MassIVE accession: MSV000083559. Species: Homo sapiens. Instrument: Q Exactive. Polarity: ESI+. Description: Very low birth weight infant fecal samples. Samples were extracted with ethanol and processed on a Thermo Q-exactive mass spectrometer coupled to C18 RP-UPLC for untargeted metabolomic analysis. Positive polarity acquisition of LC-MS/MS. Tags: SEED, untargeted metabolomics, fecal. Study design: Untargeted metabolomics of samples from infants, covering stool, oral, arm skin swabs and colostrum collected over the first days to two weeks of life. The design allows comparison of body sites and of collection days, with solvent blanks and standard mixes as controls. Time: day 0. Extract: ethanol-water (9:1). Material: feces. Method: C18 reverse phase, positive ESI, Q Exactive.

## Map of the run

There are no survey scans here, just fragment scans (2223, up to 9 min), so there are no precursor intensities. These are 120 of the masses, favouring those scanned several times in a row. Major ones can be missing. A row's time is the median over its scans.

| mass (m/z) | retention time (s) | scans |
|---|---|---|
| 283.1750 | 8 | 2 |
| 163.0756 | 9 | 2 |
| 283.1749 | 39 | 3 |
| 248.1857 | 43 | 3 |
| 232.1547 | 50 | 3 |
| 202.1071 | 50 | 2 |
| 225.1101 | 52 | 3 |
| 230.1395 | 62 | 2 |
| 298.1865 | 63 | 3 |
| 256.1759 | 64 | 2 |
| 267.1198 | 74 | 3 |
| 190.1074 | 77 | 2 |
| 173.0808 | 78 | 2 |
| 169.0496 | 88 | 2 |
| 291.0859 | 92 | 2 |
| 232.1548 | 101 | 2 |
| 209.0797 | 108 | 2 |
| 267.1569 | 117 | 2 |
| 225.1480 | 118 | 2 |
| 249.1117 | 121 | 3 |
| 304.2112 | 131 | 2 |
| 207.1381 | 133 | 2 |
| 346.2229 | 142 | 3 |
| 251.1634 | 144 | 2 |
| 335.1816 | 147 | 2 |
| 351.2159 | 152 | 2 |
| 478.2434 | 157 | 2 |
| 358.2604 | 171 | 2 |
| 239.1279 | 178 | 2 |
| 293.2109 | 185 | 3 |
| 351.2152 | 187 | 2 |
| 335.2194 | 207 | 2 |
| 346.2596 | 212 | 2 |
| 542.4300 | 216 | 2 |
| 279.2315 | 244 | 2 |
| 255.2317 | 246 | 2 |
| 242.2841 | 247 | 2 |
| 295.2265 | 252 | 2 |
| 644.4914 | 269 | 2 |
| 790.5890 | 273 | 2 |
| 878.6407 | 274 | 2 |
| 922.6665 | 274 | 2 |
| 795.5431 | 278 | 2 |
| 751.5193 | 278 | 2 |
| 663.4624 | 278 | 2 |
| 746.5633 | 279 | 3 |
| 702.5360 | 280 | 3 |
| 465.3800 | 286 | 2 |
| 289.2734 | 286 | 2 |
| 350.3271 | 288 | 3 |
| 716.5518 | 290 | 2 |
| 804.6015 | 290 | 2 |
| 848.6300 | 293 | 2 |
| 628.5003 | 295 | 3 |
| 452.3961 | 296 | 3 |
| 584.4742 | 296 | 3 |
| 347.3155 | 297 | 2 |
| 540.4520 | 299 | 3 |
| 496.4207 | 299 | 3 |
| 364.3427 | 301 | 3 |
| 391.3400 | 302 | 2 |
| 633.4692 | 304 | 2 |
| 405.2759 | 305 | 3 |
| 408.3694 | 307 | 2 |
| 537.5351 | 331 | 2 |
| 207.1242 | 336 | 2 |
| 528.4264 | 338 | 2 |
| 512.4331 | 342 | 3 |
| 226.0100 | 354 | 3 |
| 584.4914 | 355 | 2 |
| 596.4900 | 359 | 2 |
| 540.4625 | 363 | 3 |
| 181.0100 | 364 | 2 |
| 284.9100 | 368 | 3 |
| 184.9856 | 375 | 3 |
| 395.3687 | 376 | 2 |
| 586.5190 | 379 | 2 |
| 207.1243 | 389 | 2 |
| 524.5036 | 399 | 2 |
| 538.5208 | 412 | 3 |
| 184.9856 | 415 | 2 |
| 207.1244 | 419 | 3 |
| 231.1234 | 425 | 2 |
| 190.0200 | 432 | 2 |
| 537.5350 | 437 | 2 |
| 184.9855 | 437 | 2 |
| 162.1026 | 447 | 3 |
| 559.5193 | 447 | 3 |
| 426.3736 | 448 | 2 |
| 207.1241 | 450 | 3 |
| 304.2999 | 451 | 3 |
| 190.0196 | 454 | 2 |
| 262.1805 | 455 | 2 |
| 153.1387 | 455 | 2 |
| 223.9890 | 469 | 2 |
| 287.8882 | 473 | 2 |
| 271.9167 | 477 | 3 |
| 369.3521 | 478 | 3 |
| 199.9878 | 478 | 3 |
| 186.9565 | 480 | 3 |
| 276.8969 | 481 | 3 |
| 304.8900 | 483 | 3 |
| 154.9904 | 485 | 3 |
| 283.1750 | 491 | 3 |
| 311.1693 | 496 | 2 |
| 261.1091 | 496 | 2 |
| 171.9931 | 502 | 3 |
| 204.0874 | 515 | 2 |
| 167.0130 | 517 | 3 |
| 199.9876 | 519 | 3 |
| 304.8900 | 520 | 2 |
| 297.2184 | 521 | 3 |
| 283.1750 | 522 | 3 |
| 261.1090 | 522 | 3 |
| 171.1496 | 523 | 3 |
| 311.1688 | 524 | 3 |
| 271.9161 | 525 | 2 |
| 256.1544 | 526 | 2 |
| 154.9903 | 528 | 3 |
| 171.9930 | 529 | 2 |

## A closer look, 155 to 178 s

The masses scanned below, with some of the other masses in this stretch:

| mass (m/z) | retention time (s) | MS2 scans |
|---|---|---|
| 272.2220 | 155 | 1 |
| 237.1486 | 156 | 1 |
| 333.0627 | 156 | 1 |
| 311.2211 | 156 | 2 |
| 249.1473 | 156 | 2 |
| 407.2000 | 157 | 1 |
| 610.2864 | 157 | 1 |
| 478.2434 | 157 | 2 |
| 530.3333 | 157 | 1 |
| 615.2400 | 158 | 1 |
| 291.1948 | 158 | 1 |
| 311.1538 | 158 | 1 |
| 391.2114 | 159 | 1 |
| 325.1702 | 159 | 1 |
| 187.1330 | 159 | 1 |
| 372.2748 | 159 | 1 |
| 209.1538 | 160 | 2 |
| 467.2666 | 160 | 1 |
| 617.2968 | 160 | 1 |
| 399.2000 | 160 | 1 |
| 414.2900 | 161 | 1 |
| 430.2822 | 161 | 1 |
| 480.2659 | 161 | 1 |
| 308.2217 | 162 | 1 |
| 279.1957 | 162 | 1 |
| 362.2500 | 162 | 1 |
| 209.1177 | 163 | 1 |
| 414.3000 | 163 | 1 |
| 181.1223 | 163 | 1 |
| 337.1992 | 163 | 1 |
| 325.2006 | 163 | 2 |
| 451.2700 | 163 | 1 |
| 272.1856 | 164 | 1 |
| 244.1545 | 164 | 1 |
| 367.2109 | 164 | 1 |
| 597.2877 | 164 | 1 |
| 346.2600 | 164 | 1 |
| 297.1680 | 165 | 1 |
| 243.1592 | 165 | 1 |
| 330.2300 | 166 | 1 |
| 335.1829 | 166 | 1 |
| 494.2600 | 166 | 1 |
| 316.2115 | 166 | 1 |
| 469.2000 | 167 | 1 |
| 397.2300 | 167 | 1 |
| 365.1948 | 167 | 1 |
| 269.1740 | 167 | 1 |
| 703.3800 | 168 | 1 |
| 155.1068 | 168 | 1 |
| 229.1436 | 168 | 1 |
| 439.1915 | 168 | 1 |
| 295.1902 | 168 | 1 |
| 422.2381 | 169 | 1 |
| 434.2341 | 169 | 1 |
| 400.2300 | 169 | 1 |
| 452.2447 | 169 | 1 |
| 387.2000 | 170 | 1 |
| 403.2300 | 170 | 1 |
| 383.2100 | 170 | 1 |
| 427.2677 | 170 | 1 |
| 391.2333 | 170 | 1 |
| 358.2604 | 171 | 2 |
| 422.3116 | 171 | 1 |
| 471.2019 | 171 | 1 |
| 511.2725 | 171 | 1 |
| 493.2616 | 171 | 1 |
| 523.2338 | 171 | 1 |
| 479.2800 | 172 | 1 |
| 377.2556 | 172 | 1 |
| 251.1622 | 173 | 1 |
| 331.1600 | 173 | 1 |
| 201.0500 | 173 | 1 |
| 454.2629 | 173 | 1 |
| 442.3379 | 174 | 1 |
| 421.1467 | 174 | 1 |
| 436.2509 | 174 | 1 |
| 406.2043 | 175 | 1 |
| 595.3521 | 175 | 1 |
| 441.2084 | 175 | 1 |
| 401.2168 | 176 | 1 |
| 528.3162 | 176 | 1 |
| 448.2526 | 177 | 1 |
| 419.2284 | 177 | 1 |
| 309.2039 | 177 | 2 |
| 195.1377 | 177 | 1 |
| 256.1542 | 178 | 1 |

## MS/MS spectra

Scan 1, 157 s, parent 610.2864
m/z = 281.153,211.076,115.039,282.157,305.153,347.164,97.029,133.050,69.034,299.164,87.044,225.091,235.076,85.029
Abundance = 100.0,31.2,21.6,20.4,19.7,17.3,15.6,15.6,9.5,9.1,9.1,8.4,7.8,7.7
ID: [M+NH4]+ of C30H40O12; a weak lead is Aceroside III, OCC1(O)COC(OCC2OC(OC3CCCCc4ccc(O)c(c4)Oc4ccc(cc4)CC3)C(O)C(O)C2O)C1O or something close to it. (p = 0.52).
Assigned peaks:
  305.153 C21H21O2+
  299.164 C19H23O3+
  281.153 C19H21O2+
  235.076 C16H11O2+
  225.091 C15H13O2+
  211.076 C14H11O2+
  133.050 C5H9O4+
  115.039 C5H7O3+
  97.029 C5H5O2+
  87.044 C4H7O2+
  85.029 C4H5O2+
  69.034 C4H5O+
Possible structures for C30H40O12 [M+NH4]+ (probability):
  Aceroside III, OCC1(O)COC(OCC2OC(OC3CCCCc4ccc(O)c(c4)Oc4ccc(cc4)CC3)C(O)C(O)C2O)C1O, p=34%
  OCC1(O)COC(OCC2OC(OC3CCCCc4ccc(O)c(c4)Oc4cccc(c4)CC3)C(O)C(O)C2O)C1O, p=13%
  not listed, p=53%

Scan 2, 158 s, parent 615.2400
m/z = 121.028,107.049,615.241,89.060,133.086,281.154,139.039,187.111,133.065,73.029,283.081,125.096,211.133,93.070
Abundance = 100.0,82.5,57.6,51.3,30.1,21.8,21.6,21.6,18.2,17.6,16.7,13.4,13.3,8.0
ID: Appears at about the same time as scan 1, and together they fit one molecule, C30H40O12, as [M+NH4]+ there and [M+Na]+ here. That would make the ion C30H40NaO12+.
Assigned peaks:
  615.241 C30H40NaO12+ precursor
  281.154 C19H21O2+
  211.133 C12H19O3+
  187.111 C13H15O+
  139.039 C7H7O3+
  133.086 C6H13O3+
  133.065 C9H9O+
  125.096 C8H13O+
  121.028 C7H5O2+
  107.049 C7H7O+
  93.070 C7H9+
  89.060 C4H9O2+
  73.029 C3H5O2+

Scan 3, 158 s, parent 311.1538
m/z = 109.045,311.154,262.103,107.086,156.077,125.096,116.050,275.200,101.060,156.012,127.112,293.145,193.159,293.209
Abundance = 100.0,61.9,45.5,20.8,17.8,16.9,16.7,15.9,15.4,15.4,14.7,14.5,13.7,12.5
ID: [M+H]+ of C19H19FN2O; best candidate, uncertain: N-desmethyl-citalopram, CNCCCC1(c2ccc(F)cc2)OCc2cc(C#N)ccc21. (p = 0.59).
Assigned peaks:
  311.154 C19H20FN2O+ precursor
  293.145 C19H18FN2+ loss of H2O
  262.103 C18H13FN+
  127.112 C8H15O+ loss of C11H5FN2
  125.096 C8H13O+ loss of C11H7FN2
  109.045 C7H6F+
Possible structures for C19H19FN2O [M+H]+ (probability):
  N-desmethyl-citalopram, CNCCCC1(c2ccc(F)cc2)OCc2cc(C#N)ccc21, p=59%
  [C-]#[N+]c1ccc2c(c1)COC2(CCCNC)c1ccc(F)cc1, p=27%
  not listed, p=14%

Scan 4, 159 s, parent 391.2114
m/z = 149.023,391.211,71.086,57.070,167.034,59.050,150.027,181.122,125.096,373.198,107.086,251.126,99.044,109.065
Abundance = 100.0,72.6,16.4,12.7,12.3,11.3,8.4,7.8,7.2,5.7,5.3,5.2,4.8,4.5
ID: Best ion formula, uncertain: C20H32NaO6+. (p = 0.67).
Assigned peaks:
  391.211 C20H32NaO6+ precursor
  373.198 C20H30NaO5+ loss of H2O
  251.126 C12H20NaO4+ loss of C8H12O2
  181.122 C11H17O2+
  167.034 C8H7O4+
  149.023 C8H5O3+
  125.096 C8H13O+
  109.065 C7H9O+
  107.086 C8H11+
  99.044 C5H7O2+
  71.086 C5H11+
  59.050 C3H7O+
  57.070 C4H9+

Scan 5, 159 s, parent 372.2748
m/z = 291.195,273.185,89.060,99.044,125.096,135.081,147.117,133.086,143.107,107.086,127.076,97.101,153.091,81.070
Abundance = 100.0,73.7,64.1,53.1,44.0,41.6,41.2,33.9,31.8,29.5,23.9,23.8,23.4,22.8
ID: Best ion formula, uncertain: C20H38NO5+. (p = 0.56).
Assigned peaks:
  291.195 C18H27O3+
  273.185 C18H25O2+
  153.091 C9H13O2+
  147.117 C11H15+
  143.107 C8H15O2+
  135.081 C9H11O+
  127.076 C7H11O2+
  125.096 C8H13O+
  107.086 C8H11+
  99.044 C5H7O2+
  97.101 C7H13+
  81.070 C6H9+

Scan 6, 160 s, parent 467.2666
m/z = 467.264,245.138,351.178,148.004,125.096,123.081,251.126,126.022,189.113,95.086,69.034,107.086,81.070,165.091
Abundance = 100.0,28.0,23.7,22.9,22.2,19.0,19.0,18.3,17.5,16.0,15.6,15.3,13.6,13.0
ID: Low-mass fragments fit 107.086 C8H11+, 95.086 C7H11+, 81.070 C6H9+. Formula: undetermined. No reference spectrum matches.

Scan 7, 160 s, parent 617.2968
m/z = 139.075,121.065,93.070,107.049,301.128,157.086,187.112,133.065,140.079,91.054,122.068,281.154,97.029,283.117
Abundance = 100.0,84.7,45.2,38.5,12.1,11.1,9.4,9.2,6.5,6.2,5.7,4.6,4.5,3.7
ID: Best ion formula, uncertain: C33H45O11+. (p = 0.79).
Assigned peaks:
  301.128 C14H21O7+
  281.154 C19H21O2+
  187.112 C13H15O+
  157.086 C8H13O3+
  139.075 C8H11O2+
  133.065 C9H9O+
  121.065 C8H9O+
  107.049 C7H7O+
  97.029 C5H5O2+
  93.070 C7H9+
  91.054 C7H7+

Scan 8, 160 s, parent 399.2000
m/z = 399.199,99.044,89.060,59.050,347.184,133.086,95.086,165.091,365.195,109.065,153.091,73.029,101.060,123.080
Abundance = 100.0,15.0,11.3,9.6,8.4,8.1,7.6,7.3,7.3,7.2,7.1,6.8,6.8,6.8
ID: Best ion formula, uncertain: C18H32NaO8+.
Assigned peaks:
  399.199 C18H32NaO8+ precursor
  165.091 C10H13O2+
  153.091 C9H13O2+
  133.086 C6H13O3+
  123.080 C8H11O+
  109.065 C7H9O+
  101.060 C5H9O2+
  99.044 C5H7O2+
  95.086 C7H11+
  89.060 C4H9O2+
  73.029 C3H5O2+
  59.050 C3H7O+

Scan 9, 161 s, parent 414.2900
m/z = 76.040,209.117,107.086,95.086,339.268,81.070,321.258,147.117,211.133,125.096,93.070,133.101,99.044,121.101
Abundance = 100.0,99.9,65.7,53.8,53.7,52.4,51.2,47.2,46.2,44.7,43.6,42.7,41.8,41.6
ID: Low-mass fragments fit 147.117 C11H15+, 133.101 C10H13+, 121.101 C9H13+, 107.086 C8H11+, 95.086 C7H11+, 93.070 C7H9+, 81.070 C6H9+, 76.040 C2H6NO2+. Formula: undetermined. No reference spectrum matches.

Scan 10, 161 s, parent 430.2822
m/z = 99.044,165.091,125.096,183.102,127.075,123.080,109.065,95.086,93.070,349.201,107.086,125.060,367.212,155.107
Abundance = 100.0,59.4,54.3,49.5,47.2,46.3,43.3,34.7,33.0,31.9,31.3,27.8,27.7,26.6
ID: Ion C22H40NO7+, likely [M+NH4]+ of C22H36O7; structure open. This scan alone may not settle the call. (p = 0.78).
Assigned peaks:
  367.212 C20H31O6+
  349.201 C20H29O5+
  183.102 C10H15O3+
  165.091 C10H13O2+
  155.107 C9H15O2+
  127.075 C7H11O2+
  125.096 C8H13O+
  125.060 C7H9O2+
  123.080 C8H11O+
  109.065 C7H9O+
  107.086 C8H11+
  99.044 C5H7O2+
  95.086 C7H11+
  93.070 C7H9+

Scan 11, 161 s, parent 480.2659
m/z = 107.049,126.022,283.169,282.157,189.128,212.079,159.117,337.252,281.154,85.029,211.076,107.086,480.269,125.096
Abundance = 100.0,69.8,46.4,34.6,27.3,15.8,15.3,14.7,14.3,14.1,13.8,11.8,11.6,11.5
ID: Low-mass fragments fit 159.117 C12H15+, 107.086 C8H11+, 85.029 C4H5O2+. Formula: undetermined. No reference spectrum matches.

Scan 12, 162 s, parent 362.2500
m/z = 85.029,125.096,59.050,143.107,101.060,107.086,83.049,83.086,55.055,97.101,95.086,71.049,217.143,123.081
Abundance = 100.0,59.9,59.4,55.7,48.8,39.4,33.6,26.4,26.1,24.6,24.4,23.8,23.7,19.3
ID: Low-mass fragments fit 107.086 C8H11+, 97.101 C7H13+, 95.086 C7H11+, 85.029 C4H5O2+, 83.086 C6H11+, 59.050 C3H7O+, 55.055 C4H7+. Formula: undetermined. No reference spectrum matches.

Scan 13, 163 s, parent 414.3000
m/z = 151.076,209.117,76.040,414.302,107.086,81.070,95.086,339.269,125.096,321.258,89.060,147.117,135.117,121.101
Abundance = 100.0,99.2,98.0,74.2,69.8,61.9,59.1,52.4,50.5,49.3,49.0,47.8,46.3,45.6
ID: Likely Glycoursodeoxycholic acid, CC(CCC(=O)NCC(=O)O)C1CCC2C3C(O)CC4CC(O)CCC4(C)C3CCC12C or a close isomer (C26H43NO5, [M+H-2H2O]+). (p = 0.76).
Assigned peaks:
  414.302 C26H40NO3+ precursor
  339.269 C24H35O+ loss of C2H5NO2
  321.258 C24H33+ loss of C2H7NO3
  209.117 C12H17O3+
  151.076 C9H11O2+
  147.117 C11H15+
  135.117 C10H15+
  125.096 C8H13O+
  121.101 C9H13+
  107.086 C8H11+
  95.086 C7H11+
  81.070 C6H9+
  76.040 C2H6NO2+
Possible structures (probability):
  Glycoursodeoxycholic acid, CC(CCC(=O)NCC(=O)O)C1CCC2C3C(O)CC4CC(O)CCC4(C)C3CCC12C as [M+H-2H2O]+, p=8%
  CC(CCC(=O)NCC(=O)O)C1CCC2C3CC=C4CC(O)CCC4(C)C3CCC12C as [M+H-H2O]+, p=7%
  Glycohyodeoxycholic acid, CC(CCC(=O)NCC(=O)O)C1CCC2C3CC(O)C4CC(O)CCC4(C)C3CCC12C as [M+H-2H2O]+, p=4%
  not listed, p=81%

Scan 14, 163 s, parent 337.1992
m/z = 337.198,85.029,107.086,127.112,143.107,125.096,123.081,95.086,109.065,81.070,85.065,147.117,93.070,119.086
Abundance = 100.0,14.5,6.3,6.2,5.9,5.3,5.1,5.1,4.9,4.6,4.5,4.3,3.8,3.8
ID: Formula candidates: C19H29O5+, score 0.65; C17H30NaO5+, score 0.14; C14H29N2O7+, score 0.11. Assuming C19H29O5+: fragment formulas: 147.117 C11H15+, 143.107 C8H15O2+, 127.112 C8H15O+, 125.096 C8H13O+, 123.081 C8H11O+, 119.086 C9H11+, 109.065 C7H9O+, 107.086 C8H11+, 95.086 C7H11+, 93.070 C7H9+, 85.065 C5H9O+, 85.029 C4H5O2+, 81.070 C6H9+. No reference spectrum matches.

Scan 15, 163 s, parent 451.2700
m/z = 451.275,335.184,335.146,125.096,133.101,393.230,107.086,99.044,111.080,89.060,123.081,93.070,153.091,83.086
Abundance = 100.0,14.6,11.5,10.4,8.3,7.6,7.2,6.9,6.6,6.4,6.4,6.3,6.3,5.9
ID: Low-mass fragments fit 133.101 C10H13+, 107.086 C8H11+, 93.070 C7H9+, 89.060 C4H9O2+, 83.086 C6H11+. Often a marker: 89.060 (polyethylene glycol unit); isomers are possible. Formula: undetermined. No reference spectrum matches.

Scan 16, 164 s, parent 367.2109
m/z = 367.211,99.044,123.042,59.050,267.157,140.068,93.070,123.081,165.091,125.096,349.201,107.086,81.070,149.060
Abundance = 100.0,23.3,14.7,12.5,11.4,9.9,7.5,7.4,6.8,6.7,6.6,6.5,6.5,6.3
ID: Best ion formula, uncertain: C20H31O6+. This scan alone may not settle the call. (p = 0.81).
Assigned peaks:
  367.211 C20H31O6+ precursor
  349.201 C20H29O5+ loss of H2O
  165.091 C10H13O2+
  149.060 C9H9O2+
  125.096 C8H13O+
  123.081 C8H11O+
  107.086 C8H11+
  99.044 C5H7O2+
  93.070 C7H9+
  81.070 C6H9+
  59.050 C3H7O+

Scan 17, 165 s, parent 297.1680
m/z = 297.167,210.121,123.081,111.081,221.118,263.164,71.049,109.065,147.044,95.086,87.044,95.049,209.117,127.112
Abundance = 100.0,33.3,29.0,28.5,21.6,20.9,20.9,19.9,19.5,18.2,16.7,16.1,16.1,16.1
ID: Low-mass fragments fit 95.086 C7H11+, 87.044 C4H7O2+. Formula: undetermined. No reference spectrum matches.

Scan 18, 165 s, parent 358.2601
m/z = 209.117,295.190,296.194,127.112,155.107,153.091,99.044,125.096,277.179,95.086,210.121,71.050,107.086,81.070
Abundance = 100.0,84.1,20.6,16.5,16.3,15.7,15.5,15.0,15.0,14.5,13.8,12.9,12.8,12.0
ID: Ion C19H36NO5+, likely [M+NH4]+ of C19H32O5; structure open. This scan alone may not settle the call. (p = 0.78).
Assigned peaks:
  295.190 C17H27O4+
  277.179 C17H25O3+
  155.107 C9H15O2+
  153.091 C9H13O2+
  127.112 C8H15O+
  125.096 C8H13O+
  107.086 C8H11+
  99.044 C5H7O2+
  95.086 C7H11+
  81.070 C6H9+
  71.050 C4H7O+

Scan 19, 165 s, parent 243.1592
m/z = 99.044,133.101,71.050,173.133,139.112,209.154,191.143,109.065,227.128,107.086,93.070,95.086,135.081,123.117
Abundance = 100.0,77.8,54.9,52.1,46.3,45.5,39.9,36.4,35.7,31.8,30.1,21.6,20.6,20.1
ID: Ion C13H23O4+, likely [M+H]+ of C13H22O4; structure open. (p = 0.89).
Assigned peaks:
  227.128 C12H19O4+ loss of CH4
  139.112 C9H15O+ loss of C4H8O3
  133.101 C10H13+
  123.117 C9H15+ loss of C4H8O4
  109.065 C7H9O+ loss of C6H14O3
  107.086 C8H11+ loss of C5H12O4
  99.044 C5H7O2+ loss of C8H16O2
  95.086 C7H11+ loss of C6H12O4
  93.070 C7H9+ loss of C6H14O4
  71.050 C4H7O+ loss of C9H16O3

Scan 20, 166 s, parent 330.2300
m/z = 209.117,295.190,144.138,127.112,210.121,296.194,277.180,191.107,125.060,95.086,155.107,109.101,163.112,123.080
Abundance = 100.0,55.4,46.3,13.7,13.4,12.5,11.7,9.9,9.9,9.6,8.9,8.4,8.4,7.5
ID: Composition C17H32NO5+; not identified further. (p = 1.00).
Assigned peaks:
  295.190 C17H27O4+ loss of H2O + NH3
  277.180 C17H25O3+ loss of 2 H2O + NH3
  163.112 C11H15O+
  155.107 C9H15O2+ loss of C8H17NO3
  127.112 C8H15O+
  125.060 C7H9O2+
  123.080 C8H11O+
  109.101 C8H13+
  95.086 C7H11+

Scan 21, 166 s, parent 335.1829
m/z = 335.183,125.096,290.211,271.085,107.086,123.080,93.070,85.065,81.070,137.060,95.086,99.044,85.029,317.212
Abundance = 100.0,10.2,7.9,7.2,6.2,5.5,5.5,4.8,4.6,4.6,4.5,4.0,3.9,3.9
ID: Best ion formula, uncertain: C17H28NaO5+. This scan alone may not settle the call. (p = 0.87).
Assigned peaks:
  335.183 C17H28NaO5+ precursor
  137.060 C8H9O2+ loss of C9H19NaO3
  125.096 C8H13O+
  123.080 C8H11O+
  107.086 C8H11+
  99.044 C5H7O2+
  95.086 C7H11+
  93.070 C7H9+
  85.065 C5H9O+
  85.029 C4H5O2+
  81.070 C6H9+
Possible structures for C17H28O5 [M+Na]+ (probability):
  Arteether, CCOC1OC2OC3(C)CCC4C(C)CCC(C1C)C24OO3, p=7%
  C=CCC1(C)C2OC(C)(C)OC2OC1(C)C1COC(C)(C)O1, p=5%
  not listed, p=88%

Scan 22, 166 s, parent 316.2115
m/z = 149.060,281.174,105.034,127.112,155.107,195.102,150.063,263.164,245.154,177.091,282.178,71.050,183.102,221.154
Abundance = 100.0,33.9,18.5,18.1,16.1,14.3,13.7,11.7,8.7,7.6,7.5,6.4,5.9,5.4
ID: Ion C16H30NO5+, likely [M+NH4]+ of C16H26O5; structure open. (p = 0.78).
Assigned peaks:
  281.174 C16H25O4+ loss of H2O + NH3
  263.164 C16H23O3+ loss of 2 H2O + NH3
  245.154 C16H21O2+
  221.154 C14H21O2+
  183.102 C10H15O3+ loss of C6H15NO2
  155.107 C9H15O2+ loss of C7H15NO3
  149.060 C9H9O2+
  127.112 C8H15O+ loss of C8H15NO4
  105.034 C7H5O+
  71.050 C4H7O+

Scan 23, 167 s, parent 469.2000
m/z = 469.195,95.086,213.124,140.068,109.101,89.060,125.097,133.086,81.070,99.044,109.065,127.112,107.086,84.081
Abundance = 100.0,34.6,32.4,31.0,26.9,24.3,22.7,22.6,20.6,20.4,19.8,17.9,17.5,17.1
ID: Low-mass fragments fit 109.101 C8H13+, 107.086 C8H11+, 95.086 C7H11+, 89.060 C4H9O2+, 84.081 C5H10N+, 81.070 C6H9+. Often a marker: 89.060 (polyethylene glycol unit), 84.081 (lysine or pipecolate immonium); isomers are possible. Formula: undetermined. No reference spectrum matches.

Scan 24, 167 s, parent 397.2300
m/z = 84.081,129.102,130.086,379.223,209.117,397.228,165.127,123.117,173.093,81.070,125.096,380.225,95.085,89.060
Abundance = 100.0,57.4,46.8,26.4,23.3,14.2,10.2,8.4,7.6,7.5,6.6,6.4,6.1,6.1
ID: Ion C20H33N2O6+, likely [M+H]+ of C20H32N2O6; structure open. (p = 0.88).
Assigned peaks:
  379.223 C20H31N2O5+ loss of H2O
  209.117 C12H17O3+ loss of C8H16N2O3
  173.093 C7H13N2O3+
  165.127 C11H17O+
  130.086 C6H12NO2+
  129.102 C6H13N2O+
  125.096 C8H13O+
  123.117 C9H15+
  95.085 C7H11+
  89.060 C4H9O2+
  84.081 C5H10N+
  81.070 C6H9+

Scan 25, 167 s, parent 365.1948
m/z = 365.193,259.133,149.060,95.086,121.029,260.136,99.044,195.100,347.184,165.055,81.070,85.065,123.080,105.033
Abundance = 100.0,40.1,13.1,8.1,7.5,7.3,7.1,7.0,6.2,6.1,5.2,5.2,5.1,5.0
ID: Best ion formula, uncertain: C20H29O6+. This scan alone may not settle the call. (p = 0.87).
Assigned peaks:
  365.193 C20H29O6+ precursor
  347.184 C20H27O5+ loss of H2O
  259.133 C16H19O3+ loss of C4H10O3
  165.055 C9H9O3+
  149.060 C9H9O2+
  123.080 C8H11O+
  121.029 C7H5O2+
  105.033 C7H5O+
  99.044 C5H7O2+
  95.086 C7H11+
  85.065 C5H9O+
  81.070 C6H9+

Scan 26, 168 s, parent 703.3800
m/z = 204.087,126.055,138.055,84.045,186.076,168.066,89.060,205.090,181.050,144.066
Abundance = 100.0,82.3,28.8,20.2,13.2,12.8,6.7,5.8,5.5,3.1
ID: [M+H]+ of C34H58N2O11S; a weak lead is CC(=O)NC1C(OC2CCC3(C)C(C2)CC(O)C2C3CCC3(C)C(C(C)CCC(=O)NCCS(=O)(=O)O)CCC23)OC(CO)C(O)C1O or something close to it. (p = 0.52).
Assigned peaks:
  204.087 C8H14NO5+
  186.076 C8H12NO4+
  181.050 C9H9O4+
  168.066 C8H10NO3+
  138.055 C7H8NO2+
  126.055 C6H8NO2+
  89.060 C4H9O2+
  84.045 C4H6NO+
Possible structures for C34H58N2O11S [M+H]+ (probability):
  CC(=O)NC1C(OC2CCC3(C)C(C2)CC(O)C2C3CCC3(C)C(C(C)CCC(=O)NCCS(=O)(=O)O)CCC23)OC(CO)C(O)C1O, p=36%
  CC(=O)NC1C(OC2CCC3(C)C(CCC4C3CC(O)C3(C)C(C(C)CCC(=O)NCCS(=O)(=O)O)CCC43)C2)OC(CO)C(O)C1O, p=10%
  CC(=O)NC1C(OC2CC3CC(O)CCC3(C)C3CCC4(C)C(C(C)CCC(=O)NCCS(=O)(=O)O)CCC4C23)OC(CO)C(O)C1O (in silico), p=5%
  not listed, p=49%

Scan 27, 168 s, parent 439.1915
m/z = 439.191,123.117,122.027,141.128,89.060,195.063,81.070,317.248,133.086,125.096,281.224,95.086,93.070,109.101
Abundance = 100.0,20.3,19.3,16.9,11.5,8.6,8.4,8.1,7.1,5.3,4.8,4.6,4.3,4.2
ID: Ion C20H32NaO9+, likely [M+Na]+ of C20H32O9; structure open. This scan alone may not settle the call. (p = 0.77).
Assigned peaks:
  439.191 C20H32NaO9+ precursor
  195.063 C8H12NaO4+
  141.128 C9H17O+
  133.086 C6H13O3+
  125.096 C8H13O+
  123.117 C9H15+
  109.101 C8H13+
  95.086 C7H11+
  93.070 C7H9+
  89.060 C4H9O2+
  81.070 C6H9+

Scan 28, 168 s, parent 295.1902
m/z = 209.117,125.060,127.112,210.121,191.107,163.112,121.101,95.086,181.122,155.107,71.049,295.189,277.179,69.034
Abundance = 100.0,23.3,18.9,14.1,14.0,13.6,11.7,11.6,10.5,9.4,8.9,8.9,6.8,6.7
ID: Ion C17H27O4+, likely [M+H]+ of C17H26O4; structure open. (p = 0.87).
Assigned peaks:
  295.189 C17H27O4+ precursor
  277.179 C17H25O3+ loss of H2O
  209.117 C12H17O3+ loss of C5H10O
  191.107 C12H15O2+ loss of C5H12O2
  181.122 C11H17O2+ loss of C6H10O2
  163.112 C11H15O+ loss of C6H12O3
  155.107 C9H15O2+ loss of C8H12O2
  127.112 C8H15O+ loss of C9H12O3
  125.060 C7H9O2+ loss of C10H18O2
  121.101 C9H13+ loss of C8H14O4
  95.086 C7H11+
  71.049 C4H7O+
  69.034 C4H5O+

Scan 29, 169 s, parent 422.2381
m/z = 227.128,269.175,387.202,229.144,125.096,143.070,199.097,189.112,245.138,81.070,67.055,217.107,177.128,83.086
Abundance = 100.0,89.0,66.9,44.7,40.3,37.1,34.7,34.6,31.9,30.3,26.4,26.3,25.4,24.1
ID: Best ion formula, uncertain: C19H36NO9+.
Assigned peaks:
  387.202 C19H31O8+ loss of H2O + NH3
  269.175 C15H25O4+ loss of C4H11NO5
  245.138 C12H21O5+ loss of C7H15NO4
  229.144 C12H21O4+ loss of C7H15NO5
  227.128 C12H19O4+ loss of C7H17NO5
  217.107 C10H17O5+
  199.097 C10H15O4+
  189.112 C9H17O4+
  177.128 C12H17O+
  143.070 C7H11O3+
  125.096 C8H13O+
  83.086 C6H11+
  81.070 C6H9+
  67.055 C5H7+

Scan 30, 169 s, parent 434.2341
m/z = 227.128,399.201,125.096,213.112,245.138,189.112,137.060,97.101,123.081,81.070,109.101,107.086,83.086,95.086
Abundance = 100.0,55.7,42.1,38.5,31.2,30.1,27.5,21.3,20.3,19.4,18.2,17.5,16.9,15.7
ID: Comes out with scan 27, and together they fit one molecule, C20H32O9, as [M+Na]+ there and [M+NH4]+ here. From this scan alone: Best ion formula, uncertain: C24H36NO4S+. This scan alone may not settle the call. (p = 0.71).
Assigned peaks:
  399.201 C24H31O3S+ loss of H2O + NH3
  227.128 C12H19O4+
  213.112 C11H17O4+
  189.112 C9H17O4+
  137.060 C8H9O2+
  125.096 C8H13O+
  123.081 C8H11O+
  109.101 C8H13+
  107.086 C8H11+
  97.101 C7H13+
  95.086 C7H11+
  83.086 C6H11+
  81.070 C6H9+

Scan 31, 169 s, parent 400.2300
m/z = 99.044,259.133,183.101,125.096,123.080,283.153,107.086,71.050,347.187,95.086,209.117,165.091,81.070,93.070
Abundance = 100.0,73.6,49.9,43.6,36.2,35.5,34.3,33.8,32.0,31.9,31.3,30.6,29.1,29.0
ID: Ion C20H34NO7+, likely [M+NH4]+ of C20H30O7; structure open. (p = 0.90).
Assigned peaks:
  347.187 C20H27O5+ loss of 2 H2O + NH3
  283.153 C15H23O5+ loss of C5H11NO2
  209.117 C12H17O3+ loss of C8H17NO4
  183.101 C10H15O3+
  165.091 C10H13O2+
  125.096 C8H13O+
  123.080 C8H11O+
  107.086 C8H11+
  99.044 C5H7O2+
  95.086 C7H11+
  93.070 C7H9+
  81.070 C6H9+
  71.050 C4H7O+

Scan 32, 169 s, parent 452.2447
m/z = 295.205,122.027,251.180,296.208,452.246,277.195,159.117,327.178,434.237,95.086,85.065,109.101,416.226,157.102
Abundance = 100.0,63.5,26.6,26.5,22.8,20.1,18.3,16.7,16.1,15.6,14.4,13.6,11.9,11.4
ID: Best ion formula, uncertain: C24H38NO5S+. This scan alone may not settle the call. (p = 0.72).
Assigned peaks:
  452.246 C24H38NO5S+ precursor
  434.237 C24H36NO4S+ loss of H2O
  416.226 C24H34NO3S+ loss of 2 H2O
  327.178 C21H27OS+
  295.205 C21H27O+
  277.195 C21H25+
  251.180 C19H23+
  159.117 C12H15+
  157.102 C12H13+
  122.027 C3H8NO2S+
  109.101 C8H13+
  95.086 C7H11+
  85.065 C5H9O+

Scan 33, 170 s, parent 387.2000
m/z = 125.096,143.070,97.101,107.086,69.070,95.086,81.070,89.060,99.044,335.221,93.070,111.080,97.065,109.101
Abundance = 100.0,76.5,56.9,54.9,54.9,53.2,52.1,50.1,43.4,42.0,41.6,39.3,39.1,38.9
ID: Best ion formula, uncertain: C19H31O8+. This scan alone may not settle the call. (p = 0.73).
Assigned peaks:
  143.070 C7H11O3+
  125.096 C8H13O+
  111.080 C7H11O+
  109.101 C8H13+
  107.086 C8H11+
  99.044 C5H7O2+
  97.101 C7H13+
  97.065 C6H9O+
  95.086 C7H11+
  93.070 C7H9+
  89.060 C4H9O2+
  81.070 C6H9+
  69.070 C5H9+

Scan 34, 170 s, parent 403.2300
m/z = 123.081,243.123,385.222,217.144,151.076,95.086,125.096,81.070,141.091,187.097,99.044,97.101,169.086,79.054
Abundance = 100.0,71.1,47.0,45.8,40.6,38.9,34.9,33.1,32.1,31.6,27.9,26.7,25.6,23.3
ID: Formula candidates: C20H35O8+, score 0.66. Top candidate: [M+H]+ of C20H34O8. Assuming C20H35O8+: fragments: 385.222 C20H33O7+, 243.123 C12H19O5+, 217.144 C11H21O4+, 187.097 C9H15O4+, 169.086 C9H13O3+, 151.076 C9H11O2+, 141.091 C8H13O2+, 125.096 C8H13O+, 123.081 C8H11O+, 99.044 C5H7O2+, 97.101 C7H13+, 95.086 C7H11+, 81.070 C6H9+, 79.054 C6H7+. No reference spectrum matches.

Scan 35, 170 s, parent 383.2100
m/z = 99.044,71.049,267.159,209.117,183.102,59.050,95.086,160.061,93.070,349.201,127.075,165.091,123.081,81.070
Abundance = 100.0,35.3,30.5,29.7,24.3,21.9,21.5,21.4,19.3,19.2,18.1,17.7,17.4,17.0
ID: Low-mass fragments fit 95.086 C7H11+, 93.070 C7H9+, 81.070 C6H9+, 59.050 C3H7O+. Formula: undetermined. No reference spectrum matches.

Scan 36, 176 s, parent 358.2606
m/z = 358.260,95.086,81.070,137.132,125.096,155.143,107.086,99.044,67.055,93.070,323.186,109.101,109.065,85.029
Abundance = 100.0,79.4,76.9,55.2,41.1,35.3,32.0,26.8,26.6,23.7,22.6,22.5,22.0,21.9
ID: Best ion formula, uncertain: C19H36NO5+. (p = 0.74).
Assigned peaks:
  358.260 C19H36NO5+ precursor
  155.143 C10H19O+
  137.132 C10H17+
  125.096 C8H13O+
  109.101 C8H13+
  109.065 C7H9O+
  107.086 C8H11+
  99.044 C5H7O2+
  95.086 C7H11+
  93.070 C7H9+
  85.029 C4H5O2+
  81.070 C6H9+
  67.055 C5H7+

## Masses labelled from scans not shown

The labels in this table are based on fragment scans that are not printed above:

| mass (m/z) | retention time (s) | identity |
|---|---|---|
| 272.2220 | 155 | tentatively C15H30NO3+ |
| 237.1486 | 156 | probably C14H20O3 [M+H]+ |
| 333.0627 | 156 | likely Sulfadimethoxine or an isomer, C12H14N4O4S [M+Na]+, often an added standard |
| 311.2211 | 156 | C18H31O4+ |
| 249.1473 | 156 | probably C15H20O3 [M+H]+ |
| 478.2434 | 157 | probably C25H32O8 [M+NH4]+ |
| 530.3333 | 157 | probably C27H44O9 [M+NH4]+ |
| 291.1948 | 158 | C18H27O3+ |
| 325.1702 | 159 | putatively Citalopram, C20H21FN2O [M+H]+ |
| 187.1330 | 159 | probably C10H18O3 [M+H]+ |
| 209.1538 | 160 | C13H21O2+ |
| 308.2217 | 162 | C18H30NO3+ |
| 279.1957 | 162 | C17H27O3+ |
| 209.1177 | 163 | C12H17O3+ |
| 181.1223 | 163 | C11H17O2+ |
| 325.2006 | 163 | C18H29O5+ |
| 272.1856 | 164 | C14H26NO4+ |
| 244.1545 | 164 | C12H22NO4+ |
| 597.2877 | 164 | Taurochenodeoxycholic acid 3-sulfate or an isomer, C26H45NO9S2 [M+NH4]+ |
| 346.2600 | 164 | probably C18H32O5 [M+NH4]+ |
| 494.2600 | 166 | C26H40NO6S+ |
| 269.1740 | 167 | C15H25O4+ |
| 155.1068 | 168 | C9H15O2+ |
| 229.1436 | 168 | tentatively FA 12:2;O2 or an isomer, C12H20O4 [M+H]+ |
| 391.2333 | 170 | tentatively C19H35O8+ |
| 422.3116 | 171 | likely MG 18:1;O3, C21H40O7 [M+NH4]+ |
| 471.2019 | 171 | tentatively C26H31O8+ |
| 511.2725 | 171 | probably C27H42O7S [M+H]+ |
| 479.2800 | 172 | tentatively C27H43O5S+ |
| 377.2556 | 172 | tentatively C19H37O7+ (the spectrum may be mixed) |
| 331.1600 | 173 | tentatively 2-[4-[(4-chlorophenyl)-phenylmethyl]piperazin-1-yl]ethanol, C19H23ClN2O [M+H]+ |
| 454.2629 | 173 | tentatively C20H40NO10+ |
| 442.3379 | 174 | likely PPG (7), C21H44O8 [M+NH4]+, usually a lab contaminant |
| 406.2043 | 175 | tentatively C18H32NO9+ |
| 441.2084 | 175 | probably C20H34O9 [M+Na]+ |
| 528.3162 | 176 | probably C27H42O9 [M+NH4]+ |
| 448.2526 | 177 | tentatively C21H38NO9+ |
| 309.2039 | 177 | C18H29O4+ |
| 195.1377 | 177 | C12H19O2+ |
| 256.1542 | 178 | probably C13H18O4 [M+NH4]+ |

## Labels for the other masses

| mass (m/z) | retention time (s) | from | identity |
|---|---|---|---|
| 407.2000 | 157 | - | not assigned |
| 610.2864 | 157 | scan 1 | tentatively Aceroside III or an isomer, C30H40O12 [M+NH4]+ |
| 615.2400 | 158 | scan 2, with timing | probably [M+Na]+ of the molecule that gives 610.2864 (tentatively Aceroside III or an isomer) |
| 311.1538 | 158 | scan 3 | tentatively N-desmethyl-citalopram, C19H19FN2O [M+H]+ |
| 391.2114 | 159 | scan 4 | tentatively C20H32NaO6+ |
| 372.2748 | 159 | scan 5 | tentatively C20H38NO5+ |
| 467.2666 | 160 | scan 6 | not assigned |
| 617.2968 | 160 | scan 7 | tentatively C33H45O11+ |
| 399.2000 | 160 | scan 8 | tentatively C18H32NaO8+ |
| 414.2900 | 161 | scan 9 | not assigned |
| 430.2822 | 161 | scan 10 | probably C22H36O7 [M+NH4]+ |
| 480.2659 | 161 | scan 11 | not assigned |
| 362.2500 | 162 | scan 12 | not assigned |
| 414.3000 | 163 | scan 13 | likely Glycoursodeoxycholic acid or an isomer, C26H43NO5 [M+H-2H2O]+ |
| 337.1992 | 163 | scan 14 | not assigned |
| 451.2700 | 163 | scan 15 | not assigned |
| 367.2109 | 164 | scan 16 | tentatively C20H31O6+ |
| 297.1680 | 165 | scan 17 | not assigned |
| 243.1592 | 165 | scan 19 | probably C13H22O4 [M+H]+ |
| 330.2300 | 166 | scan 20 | C17H32NO5+ |
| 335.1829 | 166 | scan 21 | tentatively C17H28NaO5+ |
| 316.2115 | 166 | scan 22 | probably C16H26O5 [M+NH4]+ |
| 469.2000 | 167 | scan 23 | not assigned |
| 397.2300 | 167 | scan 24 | probably C20H32N2O6 [M+H]+ |
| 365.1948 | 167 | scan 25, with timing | probably [M+H-H2O]+ of the molecule that gives 400.2300 (C20H30O7) |
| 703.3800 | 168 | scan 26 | tentatively CC(=O)NC1C(OC2CCC3(C)C(C2)CC(O)C2C3CCC3(C)C(C(C)CCC(=O)NCCS(=O)(=O)O)CCC23)OC(CO)C(O)C1O or an isomer, C34H58N2O11S [M+H]+ |
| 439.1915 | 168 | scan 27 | probably C20H32O9 [M+Na]+ |
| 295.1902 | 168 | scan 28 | probably C17H26O4 [M+H]+ |
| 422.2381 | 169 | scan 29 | tentatively C19H36NO9+ |
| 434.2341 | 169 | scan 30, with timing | tentatively C24H36NO4S+, though it may just be [M+NH4]+ of the molecule that gives 439.1915 (C20H32O9) |
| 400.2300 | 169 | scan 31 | probably C20H30O7 [M+NH4]+ |
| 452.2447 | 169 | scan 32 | tentatively C24H38NO5S+ |
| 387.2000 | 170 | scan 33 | tentatively C19H31O8+ |
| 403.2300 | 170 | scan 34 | not assigned |
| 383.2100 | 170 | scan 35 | not assigned |
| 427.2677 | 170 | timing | probably [M+Na]+ of the molecule that gives 422.3116 (likely MG 18:1;O3) |
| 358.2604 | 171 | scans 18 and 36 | probably C19H32O5 [M+NH4]+ |
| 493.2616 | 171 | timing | probably [M+H-H2O]+ of the molecule that gives 511.2725 (C27H42O7S) |
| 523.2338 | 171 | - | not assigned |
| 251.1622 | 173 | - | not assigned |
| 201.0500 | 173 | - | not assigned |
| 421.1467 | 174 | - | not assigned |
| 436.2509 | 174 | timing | probably [M+NH4]+ of the molecule that gives 441.2084 (C20H34O9) |
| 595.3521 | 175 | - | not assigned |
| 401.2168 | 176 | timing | probably [M+H-H2O]+ of the molecule that gives 441.2084 (C20H34O9) |
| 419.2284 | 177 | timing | probably [M+H]+ of the molecule that gives 441.2084 (C20H34O9) |

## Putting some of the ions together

- At 157 s, 2 masses probably come from one molecule, tentatively Aceroside III or an isomer (C30H40O12): 610.2864 [M+NH4]+ and 615.2400 [M+Na]+.
- At 169 s, 2 masses probably come from one molecule, C20H30O7: 400.2300 [M+NH4]+ and 365.1948 [M+H-H2O]+.
- At 171 s, 2 masses probably come from one molecule, likely MG 18:1;O3 (C21H40O7): 422.3116 [M+NH4]+ and 427.2677 [M+Na]+.
- At 171 s, 2 masses probably come from one molecule, C27H42O7S: 511.2725 [M+H]+ and 493.2616 [M+H-H2O]+.
- At 175 s, 4 masses probably come from one molecule, C20H34O9: 441.2084 [M+Na]+, 419.2284 [M+H]+, 436.2509 [M+NH4]+ and 401.2168 [M+H-H2O]+.